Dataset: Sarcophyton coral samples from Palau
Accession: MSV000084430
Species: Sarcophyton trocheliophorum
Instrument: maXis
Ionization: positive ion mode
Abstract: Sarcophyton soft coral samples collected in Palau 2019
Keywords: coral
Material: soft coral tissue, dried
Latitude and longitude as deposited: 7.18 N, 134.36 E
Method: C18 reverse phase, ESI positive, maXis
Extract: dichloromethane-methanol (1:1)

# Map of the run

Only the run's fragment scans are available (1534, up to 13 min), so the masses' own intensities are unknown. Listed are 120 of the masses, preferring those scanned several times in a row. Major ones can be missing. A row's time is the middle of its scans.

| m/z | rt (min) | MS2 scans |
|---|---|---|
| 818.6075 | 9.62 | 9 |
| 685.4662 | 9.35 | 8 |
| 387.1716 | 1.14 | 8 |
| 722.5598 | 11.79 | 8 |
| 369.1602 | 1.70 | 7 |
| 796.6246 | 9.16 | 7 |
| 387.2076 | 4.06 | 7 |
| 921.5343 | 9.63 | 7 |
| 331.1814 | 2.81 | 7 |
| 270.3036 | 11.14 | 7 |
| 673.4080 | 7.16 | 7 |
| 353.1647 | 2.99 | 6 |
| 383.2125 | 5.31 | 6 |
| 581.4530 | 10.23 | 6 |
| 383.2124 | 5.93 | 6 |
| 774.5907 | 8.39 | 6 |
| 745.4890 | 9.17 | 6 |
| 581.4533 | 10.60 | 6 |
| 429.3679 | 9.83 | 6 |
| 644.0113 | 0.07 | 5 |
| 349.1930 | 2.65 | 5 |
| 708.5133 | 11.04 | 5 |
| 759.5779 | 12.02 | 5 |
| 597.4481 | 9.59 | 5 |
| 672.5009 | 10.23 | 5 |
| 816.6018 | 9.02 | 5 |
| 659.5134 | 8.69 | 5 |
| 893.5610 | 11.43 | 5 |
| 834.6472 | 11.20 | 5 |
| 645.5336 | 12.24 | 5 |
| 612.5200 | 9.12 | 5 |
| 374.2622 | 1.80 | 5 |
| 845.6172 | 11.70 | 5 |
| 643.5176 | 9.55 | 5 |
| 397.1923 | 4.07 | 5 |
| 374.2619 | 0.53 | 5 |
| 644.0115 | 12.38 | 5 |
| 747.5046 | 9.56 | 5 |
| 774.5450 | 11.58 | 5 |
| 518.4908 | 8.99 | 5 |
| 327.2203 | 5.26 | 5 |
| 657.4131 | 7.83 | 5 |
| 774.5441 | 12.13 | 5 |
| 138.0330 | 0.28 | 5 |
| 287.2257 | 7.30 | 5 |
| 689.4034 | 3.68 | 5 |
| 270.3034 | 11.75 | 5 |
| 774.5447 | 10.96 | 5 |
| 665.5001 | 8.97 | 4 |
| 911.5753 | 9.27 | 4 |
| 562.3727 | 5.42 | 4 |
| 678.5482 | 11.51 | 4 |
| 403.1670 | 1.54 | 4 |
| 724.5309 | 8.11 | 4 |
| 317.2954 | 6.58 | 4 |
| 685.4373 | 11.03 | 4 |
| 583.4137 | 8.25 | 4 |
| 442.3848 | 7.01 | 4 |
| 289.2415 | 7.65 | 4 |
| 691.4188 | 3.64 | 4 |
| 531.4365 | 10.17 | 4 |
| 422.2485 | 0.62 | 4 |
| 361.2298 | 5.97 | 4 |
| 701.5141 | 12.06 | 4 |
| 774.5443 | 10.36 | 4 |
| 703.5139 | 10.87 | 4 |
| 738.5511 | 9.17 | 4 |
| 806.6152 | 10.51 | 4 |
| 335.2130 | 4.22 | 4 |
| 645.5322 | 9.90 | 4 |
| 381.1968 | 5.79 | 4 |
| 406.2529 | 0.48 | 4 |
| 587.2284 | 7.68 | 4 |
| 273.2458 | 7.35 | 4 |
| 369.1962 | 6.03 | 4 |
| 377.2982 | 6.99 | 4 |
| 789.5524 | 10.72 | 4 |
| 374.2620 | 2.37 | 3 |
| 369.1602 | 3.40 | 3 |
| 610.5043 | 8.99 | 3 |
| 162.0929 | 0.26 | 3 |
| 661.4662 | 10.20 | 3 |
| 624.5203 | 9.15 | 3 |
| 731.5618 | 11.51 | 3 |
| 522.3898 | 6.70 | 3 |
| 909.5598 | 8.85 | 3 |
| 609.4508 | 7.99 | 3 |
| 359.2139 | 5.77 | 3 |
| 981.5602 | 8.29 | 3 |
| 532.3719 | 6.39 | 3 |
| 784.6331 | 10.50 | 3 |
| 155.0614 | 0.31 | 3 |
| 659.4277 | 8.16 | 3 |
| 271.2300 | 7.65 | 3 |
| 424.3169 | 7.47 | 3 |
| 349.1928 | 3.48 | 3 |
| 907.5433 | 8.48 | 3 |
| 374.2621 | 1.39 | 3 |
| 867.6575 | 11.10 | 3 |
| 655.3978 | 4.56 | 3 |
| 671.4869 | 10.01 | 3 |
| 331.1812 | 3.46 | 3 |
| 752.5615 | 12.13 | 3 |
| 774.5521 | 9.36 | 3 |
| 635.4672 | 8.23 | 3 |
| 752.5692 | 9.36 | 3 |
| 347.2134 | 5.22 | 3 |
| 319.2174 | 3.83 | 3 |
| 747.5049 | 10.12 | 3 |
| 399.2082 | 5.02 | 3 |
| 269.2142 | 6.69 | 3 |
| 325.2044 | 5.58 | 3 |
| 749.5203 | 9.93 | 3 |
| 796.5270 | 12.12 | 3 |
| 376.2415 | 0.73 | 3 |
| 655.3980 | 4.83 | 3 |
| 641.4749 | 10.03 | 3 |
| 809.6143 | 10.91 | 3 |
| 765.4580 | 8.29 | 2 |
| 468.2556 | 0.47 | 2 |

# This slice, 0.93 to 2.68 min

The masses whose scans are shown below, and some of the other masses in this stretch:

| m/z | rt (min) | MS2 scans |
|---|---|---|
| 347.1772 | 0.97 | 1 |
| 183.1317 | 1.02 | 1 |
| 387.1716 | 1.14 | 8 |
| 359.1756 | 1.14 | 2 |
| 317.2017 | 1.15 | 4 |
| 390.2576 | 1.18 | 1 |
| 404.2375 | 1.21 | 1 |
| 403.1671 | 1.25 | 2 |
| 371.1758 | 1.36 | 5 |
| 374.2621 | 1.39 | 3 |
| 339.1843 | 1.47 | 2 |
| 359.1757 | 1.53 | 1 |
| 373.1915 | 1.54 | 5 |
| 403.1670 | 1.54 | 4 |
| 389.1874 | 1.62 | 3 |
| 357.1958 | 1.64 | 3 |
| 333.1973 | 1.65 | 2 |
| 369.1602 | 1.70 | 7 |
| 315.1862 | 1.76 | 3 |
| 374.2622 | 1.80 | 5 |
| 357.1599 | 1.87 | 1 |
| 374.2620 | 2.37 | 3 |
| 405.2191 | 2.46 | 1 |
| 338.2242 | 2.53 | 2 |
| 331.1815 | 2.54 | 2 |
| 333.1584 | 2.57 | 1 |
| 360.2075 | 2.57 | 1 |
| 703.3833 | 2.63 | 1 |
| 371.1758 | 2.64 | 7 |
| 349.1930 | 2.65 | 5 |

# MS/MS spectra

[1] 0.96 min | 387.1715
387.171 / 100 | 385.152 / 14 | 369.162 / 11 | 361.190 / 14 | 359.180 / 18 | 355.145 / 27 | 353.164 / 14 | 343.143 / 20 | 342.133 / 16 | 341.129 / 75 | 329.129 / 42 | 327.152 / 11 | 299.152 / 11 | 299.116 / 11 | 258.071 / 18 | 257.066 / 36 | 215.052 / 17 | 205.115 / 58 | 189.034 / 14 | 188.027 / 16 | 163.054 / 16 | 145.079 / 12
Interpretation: Reads as calcium adduct ion (CaC18H30NO4Na+). Confidence 0.61.

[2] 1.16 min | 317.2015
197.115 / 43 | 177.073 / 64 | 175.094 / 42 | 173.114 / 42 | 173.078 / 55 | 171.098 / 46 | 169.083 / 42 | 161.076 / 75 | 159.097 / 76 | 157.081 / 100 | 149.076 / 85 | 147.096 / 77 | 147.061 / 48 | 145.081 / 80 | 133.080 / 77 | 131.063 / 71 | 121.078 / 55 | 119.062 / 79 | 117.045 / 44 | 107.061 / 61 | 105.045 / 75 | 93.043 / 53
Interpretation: By mass alone: 117.045 C7H5N2+, 107.061 C6H7N2+, 105.045 C6H5N2+.

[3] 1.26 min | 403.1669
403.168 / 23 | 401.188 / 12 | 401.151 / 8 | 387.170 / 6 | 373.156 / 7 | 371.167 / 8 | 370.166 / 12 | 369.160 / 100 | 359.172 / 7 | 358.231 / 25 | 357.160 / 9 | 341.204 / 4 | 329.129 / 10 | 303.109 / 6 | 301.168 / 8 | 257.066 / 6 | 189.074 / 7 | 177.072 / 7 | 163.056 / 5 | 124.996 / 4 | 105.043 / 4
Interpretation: Tentative formulas, best first: C21H24FN2O5+ 0.34.

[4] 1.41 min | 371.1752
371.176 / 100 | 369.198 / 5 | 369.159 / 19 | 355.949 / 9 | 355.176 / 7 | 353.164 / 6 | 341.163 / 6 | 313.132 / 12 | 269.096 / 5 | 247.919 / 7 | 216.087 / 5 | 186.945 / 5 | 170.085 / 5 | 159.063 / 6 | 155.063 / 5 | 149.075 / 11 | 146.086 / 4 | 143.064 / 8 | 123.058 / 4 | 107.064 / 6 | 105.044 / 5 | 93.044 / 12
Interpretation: Tentative composition C19H24ClN6+. This ion alone may not settle the call.

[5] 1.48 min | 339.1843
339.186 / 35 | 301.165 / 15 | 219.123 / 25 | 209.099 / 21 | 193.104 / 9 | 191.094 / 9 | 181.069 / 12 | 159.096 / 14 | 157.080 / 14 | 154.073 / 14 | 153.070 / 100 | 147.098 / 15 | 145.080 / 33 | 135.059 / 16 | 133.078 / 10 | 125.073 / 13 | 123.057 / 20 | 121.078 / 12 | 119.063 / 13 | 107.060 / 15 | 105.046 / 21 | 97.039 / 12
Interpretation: By mass alone: 97.039 C4H5N2O+.

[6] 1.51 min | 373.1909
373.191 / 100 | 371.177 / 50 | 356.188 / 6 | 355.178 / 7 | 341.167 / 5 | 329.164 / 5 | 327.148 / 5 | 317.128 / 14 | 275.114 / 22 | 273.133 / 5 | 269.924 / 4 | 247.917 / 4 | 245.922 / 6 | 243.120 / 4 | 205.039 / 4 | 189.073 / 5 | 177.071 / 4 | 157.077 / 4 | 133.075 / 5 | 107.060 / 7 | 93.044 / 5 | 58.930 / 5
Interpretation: Neutral losses: C4H8 to 317.128. By mass alone: 107.060 C6H7N2+, 93.044 C5H5N2+.

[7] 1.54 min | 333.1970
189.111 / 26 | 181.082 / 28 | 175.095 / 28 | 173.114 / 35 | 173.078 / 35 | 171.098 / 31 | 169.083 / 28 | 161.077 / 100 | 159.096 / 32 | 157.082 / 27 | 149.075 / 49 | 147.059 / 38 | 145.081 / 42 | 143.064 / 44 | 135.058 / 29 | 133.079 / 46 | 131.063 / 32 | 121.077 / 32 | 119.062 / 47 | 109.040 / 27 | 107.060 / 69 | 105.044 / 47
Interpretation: By mass alone: 109.040 C5H5N2O+, 107.060 C6H7N2+, 105.044 C6H5N2+.

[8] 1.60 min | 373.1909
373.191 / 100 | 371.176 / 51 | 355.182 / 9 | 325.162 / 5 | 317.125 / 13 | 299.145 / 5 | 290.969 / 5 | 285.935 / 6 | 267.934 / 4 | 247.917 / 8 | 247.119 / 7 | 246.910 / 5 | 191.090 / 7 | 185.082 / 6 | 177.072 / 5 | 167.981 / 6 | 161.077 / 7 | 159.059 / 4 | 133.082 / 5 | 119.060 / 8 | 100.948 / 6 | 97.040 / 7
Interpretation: By mass alone: 119.060 C7H7N2+, 97.040 C4H5N2O+. Tentative formulas, best first: C24H25N2O2+ 0.25.

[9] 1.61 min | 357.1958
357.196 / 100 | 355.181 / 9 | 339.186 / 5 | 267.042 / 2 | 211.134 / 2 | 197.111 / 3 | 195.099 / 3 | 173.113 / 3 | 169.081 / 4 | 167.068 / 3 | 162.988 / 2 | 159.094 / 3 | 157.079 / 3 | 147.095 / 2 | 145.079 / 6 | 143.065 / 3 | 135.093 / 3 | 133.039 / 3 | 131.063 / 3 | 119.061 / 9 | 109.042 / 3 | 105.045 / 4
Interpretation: By mass alone: 119.061 C7H7N2+, 105.045 C6H5N2+. Tentative formulas, best first: C16H29N4O3S+ 0.19.

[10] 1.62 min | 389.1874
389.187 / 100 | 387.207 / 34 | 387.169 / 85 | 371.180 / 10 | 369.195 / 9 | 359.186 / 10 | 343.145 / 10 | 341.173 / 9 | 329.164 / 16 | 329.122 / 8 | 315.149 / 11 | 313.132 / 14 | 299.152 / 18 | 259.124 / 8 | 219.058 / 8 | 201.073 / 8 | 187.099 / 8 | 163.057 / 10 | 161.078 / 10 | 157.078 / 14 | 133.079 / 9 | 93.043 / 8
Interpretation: Tentative composition C19H26ClN6O+. A better scan would help confirm this.

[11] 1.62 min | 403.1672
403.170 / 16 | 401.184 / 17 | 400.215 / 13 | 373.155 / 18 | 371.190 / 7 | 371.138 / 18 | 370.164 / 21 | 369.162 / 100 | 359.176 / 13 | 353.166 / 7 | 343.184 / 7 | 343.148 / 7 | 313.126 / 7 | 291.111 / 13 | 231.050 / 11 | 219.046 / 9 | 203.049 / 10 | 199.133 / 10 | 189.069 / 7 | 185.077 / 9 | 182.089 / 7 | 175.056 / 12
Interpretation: Neutral losses: CH2O to 373.155, CO2 to 359.176. Tentative formulas, best first: C21H24FN2O5+ 0.95. Top candidate: [M+H]+ of C21H23FN2O5. Under C21H24FN2O5+: assigned ions: 373.155 C20H22FN2O4+, 359.176 C20H24FN2O3+, 219.046 C12H8FO3+, 199.133 C11H19O3+, 185.077 C13H10F+, 175.056 C11H8FO+.

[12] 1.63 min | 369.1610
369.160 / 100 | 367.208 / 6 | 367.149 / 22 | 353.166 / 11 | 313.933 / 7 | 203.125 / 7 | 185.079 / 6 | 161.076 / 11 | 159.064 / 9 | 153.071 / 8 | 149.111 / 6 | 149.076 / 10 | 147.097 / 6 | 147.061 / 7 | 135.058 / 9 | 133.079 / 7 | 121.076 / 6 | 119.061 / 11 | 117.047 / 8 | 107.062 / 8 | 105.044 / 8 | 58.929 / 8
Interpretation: Tentative composition C24H21N2O2+. This ion alone may not settle the call.

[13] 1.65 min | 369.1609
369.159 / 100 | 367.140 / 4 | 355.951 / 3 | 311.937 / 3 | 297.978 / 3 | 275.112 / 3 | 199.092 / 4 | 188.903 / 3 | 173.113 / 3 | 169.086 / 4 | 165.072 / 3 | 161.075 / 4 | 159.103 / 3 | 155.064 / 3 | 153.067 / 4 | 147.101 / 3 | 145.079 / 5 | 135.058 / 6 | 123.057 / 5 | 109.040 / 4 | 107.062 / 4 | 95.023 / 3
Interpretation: Tentative composition C24H21N2O2+. This ion alone may not settle the call.

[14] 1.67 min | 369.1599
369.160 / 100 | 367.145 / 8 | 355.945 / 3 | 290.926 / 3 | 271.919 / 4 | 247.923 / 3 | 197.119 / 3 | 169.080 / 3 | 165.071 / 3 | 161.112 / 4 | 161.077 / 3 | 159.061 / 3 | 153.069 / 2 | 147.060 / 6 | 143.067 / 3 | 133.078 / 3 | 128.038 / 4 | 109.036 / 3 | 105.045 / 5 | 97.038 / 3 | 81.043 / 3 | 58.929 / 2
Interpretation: Tentative composition C24H21N2O2+. This ion alone may not settle the call.

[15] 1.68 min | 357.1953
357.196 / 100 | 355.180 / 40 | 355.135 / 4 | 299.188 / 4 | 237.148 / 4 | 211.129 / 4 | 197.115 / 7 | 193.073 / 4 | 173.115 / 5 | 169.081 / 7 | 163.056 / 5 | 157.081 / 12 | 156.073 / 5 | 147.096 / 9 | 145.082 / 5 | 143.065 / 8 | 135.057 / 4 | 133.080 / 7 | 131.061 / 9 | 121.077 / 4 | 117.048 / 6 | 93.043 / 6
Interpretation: Unknown.

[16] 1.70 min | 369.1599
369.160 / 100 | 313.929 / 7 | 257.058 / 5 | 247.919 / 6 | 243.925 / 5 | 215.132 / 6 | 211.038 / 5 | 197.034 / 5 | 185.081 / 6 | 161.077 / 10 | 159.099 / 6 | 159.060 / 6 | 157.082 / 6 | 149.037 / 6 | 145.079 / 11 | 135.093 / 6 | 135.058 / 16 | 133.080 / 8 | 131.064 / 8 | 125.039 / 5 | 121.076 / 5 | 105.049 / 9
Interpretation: Tentative composition C16H25N4O4S+.

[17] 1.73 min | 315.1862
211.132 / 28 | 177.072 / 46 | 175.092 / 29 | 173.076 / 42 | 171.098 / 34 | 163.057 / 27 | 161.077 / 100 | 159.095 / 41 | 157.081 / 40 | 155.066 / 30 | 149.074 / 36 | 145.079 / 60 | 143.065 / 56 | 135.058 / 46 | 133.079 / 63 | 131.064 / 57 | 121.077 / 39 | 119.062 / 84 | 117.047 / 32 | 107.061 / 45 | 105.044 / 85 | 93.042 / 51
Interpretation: By mass alone: 107.061 C6H7N2+, 105.044 C6H5N2+.

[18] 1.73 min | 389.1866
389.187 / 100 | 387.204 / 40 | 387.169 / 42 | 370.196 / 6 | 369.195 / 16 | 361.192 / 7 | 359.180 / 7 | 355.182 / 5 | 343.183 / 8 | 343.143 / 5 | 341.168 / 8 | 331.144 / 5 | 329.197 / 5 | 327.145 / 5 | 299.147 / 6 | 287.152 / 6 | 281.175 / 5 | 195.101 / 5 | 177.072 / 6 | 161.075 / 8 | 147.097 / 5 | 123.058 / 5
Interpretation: Tentative composition C19H26ClN6O+. A better scan would help confirm this.

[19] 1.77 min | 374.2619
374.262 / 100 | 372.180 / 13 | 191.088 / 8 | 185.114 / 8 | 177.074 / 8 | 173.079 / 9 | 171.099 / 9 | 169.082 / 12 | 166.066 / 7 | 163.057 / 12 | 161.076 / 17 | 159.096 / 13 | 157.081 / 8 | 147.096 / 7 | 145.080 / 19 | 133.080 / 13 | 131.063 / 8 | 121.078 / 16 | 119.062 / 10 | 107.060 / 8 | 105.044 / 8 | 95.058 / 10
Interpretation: By mass alone: 107.060 C6H7N2+, 105.044 C6H5N2+.

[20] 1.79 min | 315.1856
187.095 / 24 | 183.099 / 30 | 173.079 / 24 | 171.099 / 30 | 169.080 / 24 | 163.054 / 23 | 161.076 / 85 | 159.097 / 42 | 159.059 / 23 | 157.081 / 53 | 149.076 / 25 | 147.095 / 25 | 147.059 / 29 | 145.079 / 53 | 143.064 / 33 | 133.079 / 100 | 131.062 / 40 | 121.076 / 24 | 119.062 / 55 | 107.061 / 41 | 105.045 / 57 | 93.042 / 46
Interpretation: By mass alone: 107.061 C6H7N2+, 105.045 C6H5N2+.

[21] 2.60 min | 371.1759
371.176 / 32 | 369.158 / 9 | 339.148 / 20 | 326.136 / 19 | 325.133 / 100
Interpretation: Neutral losses: CH4O to 339.148, C2H6O to 325.133.

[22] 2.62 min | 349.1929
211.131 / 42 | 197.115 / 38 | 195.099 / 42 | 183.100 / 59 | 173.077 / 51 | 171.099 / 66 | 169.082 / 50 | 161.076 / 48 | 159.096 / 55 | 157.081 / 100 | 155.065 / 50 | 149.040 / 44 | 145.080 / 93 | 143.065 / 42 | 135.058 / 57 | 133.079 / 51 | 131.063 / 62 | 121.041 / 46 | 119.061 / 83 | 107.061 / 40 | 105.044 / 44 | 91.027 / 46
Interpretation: By mass alone: 107.061 C6H7N2+.

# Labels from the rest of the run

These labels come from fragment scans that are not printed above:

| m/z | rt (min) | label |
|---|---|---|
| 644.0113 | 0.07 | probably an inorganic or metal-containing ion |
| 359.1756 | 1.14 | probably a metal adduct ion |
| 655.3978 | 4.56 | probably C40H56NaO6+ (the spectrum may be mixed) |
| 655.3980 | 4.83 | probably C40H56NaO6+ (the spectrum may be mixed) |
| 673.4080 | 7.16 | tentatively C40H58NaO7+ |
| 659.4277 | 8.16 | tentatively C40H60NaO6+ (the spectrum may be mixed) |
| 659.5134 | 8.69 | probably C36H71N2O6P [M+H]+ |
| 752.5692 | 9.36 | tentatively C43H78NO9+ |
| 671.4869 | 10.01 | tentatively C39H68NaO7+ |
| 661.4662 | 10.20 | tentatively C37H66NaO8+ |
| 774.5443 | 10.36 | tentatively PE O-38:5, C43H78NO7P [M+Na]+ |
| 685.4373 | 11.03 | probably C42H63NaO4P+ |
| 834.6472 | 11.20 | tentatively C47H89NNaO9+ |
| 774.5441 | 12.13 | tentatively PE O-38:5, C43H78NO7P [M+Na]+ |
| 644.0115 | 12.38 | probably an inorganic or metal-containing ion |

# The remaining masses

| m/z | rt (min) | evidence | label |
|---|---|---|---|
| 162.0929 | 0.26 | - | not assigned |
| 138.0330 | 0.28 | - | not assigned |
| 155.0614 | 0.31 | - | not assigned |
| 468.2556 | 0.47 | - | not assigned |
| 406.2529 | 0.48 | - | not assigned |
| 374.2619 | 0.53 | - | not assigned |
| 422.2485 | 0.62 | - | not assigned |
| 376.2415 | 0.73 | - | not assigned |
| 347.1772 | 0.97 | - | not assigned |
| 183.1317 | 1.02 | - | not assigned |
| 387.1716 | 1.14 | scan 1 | probably a calcium adduct ion |
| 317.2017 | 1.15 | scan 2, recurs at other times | not assigned (perhaps background, or a peak's tail) |
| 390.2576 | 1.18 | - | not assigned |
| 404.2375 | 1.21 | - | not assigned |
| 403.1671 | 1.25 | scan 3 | not assigned |
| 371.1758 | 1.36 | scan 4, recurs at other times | tentatively C19H24ClN6+ (perhaps background, or a peak's tail) |
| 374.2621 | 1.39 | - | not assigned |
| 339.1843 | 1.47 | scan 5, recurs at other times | not assigned (perhaps background, or a peak's tail) |
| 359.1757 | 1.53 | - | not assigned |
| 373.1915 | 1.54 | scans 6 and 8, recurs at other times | not assigned (perhaps background, or a peak's tail) |
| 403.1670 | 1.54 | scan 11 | not assigned |
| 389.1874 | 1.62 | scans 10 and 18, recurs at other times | tentatively C19H26ClN6O+ (perhaps background, or a peak's tail) |
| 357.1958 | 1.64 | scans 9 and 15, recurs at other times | not assigned (perhaps background, or a peak's tail) |
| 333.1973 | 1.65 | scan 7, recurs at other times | not assigned (perhaps background, or a peak's tail) |
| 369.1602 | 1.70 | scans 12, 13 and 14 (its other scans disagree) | tentatively C24H21N2O2+ |
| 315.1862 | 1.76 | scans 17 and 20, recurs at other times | not assigned (perhaps background, or a peak's tail) |
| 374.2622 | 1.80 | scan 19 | not assigned |
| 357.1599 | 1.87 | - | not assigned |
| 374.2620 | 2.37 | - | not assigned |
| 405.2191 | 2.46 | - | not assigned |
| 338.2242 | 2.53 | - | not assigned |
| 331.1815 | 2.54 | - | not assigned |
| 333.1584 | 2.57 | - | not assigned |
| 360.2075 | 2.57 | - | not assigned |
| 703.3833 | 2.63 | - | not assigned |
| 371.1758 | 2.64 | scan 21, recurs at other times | not assigned (perhaps background, or a peak's tail) |
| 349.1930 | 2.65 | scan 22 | not assigned |
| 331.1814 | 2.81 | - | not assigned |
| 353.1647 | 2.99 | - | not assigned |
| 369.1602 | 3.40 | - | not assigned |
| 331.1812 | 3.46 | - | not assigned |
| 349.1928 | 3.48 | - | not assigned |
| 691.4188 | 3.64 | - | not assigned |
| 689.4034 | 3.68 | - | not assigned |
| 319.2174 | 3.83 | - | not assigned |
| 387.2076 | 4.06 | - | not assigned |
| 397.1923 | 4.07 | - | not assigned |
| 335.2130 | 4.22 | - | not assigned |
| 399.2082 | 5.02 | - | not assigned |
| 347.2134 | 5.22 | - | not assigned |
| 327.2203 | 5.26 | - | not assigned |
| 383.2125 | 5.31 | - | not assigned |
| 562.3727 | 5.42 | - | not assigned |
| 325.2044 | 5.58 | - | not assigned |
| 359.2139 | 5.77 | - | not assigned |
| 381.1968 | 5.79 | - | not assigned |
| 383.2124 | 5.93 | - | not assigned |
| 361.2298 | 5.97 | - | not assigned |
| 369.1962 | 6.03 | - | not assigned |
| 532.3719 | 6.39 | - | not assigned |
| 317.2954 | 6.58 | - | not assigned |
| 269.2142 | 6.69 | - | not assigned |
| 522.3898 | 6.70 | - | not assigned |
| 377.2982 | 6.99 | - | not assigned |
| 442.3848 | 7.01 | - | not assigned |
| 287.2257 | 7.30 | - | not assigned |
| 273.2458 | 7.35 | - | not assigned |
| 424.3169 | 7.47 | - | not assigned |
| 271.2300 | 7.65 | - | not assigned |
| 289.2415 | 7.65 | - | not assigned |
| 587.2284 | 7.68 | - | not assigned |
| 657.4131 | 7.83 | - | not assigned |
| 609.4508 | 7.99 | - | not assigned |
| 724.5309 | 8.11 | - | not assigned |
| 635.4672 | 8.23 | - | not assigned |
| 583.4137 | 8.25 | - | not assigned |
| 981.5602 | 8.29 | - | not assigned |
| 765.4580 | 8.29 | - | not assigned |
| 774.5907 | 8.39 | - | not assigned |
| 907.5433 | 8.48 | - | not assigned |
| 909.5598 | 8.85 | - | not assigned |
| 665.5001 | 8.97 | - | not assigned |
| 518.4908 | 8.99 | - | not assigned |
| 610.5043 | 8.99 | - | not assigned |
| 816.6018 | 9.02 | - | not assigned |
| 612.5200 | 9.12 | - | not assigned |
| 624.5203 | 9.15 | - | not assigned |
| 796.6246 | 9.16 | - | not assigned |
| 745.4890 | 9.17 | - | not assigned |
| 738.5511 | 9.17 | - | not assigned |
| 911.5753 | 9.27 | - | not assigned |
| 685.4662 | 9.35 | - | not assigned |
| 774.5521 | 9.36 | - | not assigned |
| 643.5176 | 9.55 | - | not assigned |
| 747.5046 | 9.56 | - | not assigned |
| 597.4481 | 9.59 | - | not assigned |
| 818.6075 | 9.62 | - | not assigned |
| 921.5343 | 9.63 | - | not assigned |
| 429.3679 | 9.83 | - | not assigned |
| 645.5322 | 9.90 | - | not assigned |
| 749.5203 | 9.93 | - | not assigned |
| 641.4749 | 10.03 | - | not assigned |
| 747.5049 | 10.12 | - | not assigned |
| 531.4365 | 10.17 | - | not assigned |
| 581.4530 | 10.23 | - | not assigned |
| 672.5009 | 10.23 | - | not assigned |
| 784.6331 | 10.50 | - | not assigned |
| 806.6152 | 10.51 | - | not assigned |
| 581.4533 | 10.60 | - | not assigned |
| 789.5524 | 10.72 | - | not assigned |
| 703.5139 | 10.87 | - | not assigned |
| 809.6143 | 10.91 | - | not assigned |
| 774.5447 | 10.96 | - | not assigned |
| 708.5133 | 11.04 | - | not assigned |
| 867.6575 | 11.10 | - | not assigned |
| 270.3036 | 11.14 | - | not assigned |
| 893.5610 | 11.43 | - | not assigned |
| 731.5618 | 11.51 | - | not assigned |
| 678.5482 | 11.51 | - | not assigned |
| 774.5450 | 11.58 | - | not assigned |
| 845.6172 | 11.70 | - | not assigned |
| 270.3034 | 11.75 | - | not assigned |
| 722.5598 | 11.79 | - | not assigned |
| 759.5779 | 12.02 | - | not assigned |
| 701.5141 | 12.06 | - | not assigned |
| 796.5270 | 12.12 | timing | probably [M+2Na-H]+ of the molecule that gives 774.5441 (tentatively PE O-38:5) |
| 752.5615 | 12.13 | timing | probably [M+H]+ of the molecule that gives 774.5441 (tentatively PE O-38:5) |
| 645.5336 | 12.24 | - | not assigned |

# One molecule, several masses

- At 12.13 min, 3 masses probably come from one molecule, tentatively PE O-38:5 (C43H78NO7P): 774.5441 [M+Na]+, 752.5615 [M+H]+ and 796.5270 [M+2Na-H]+.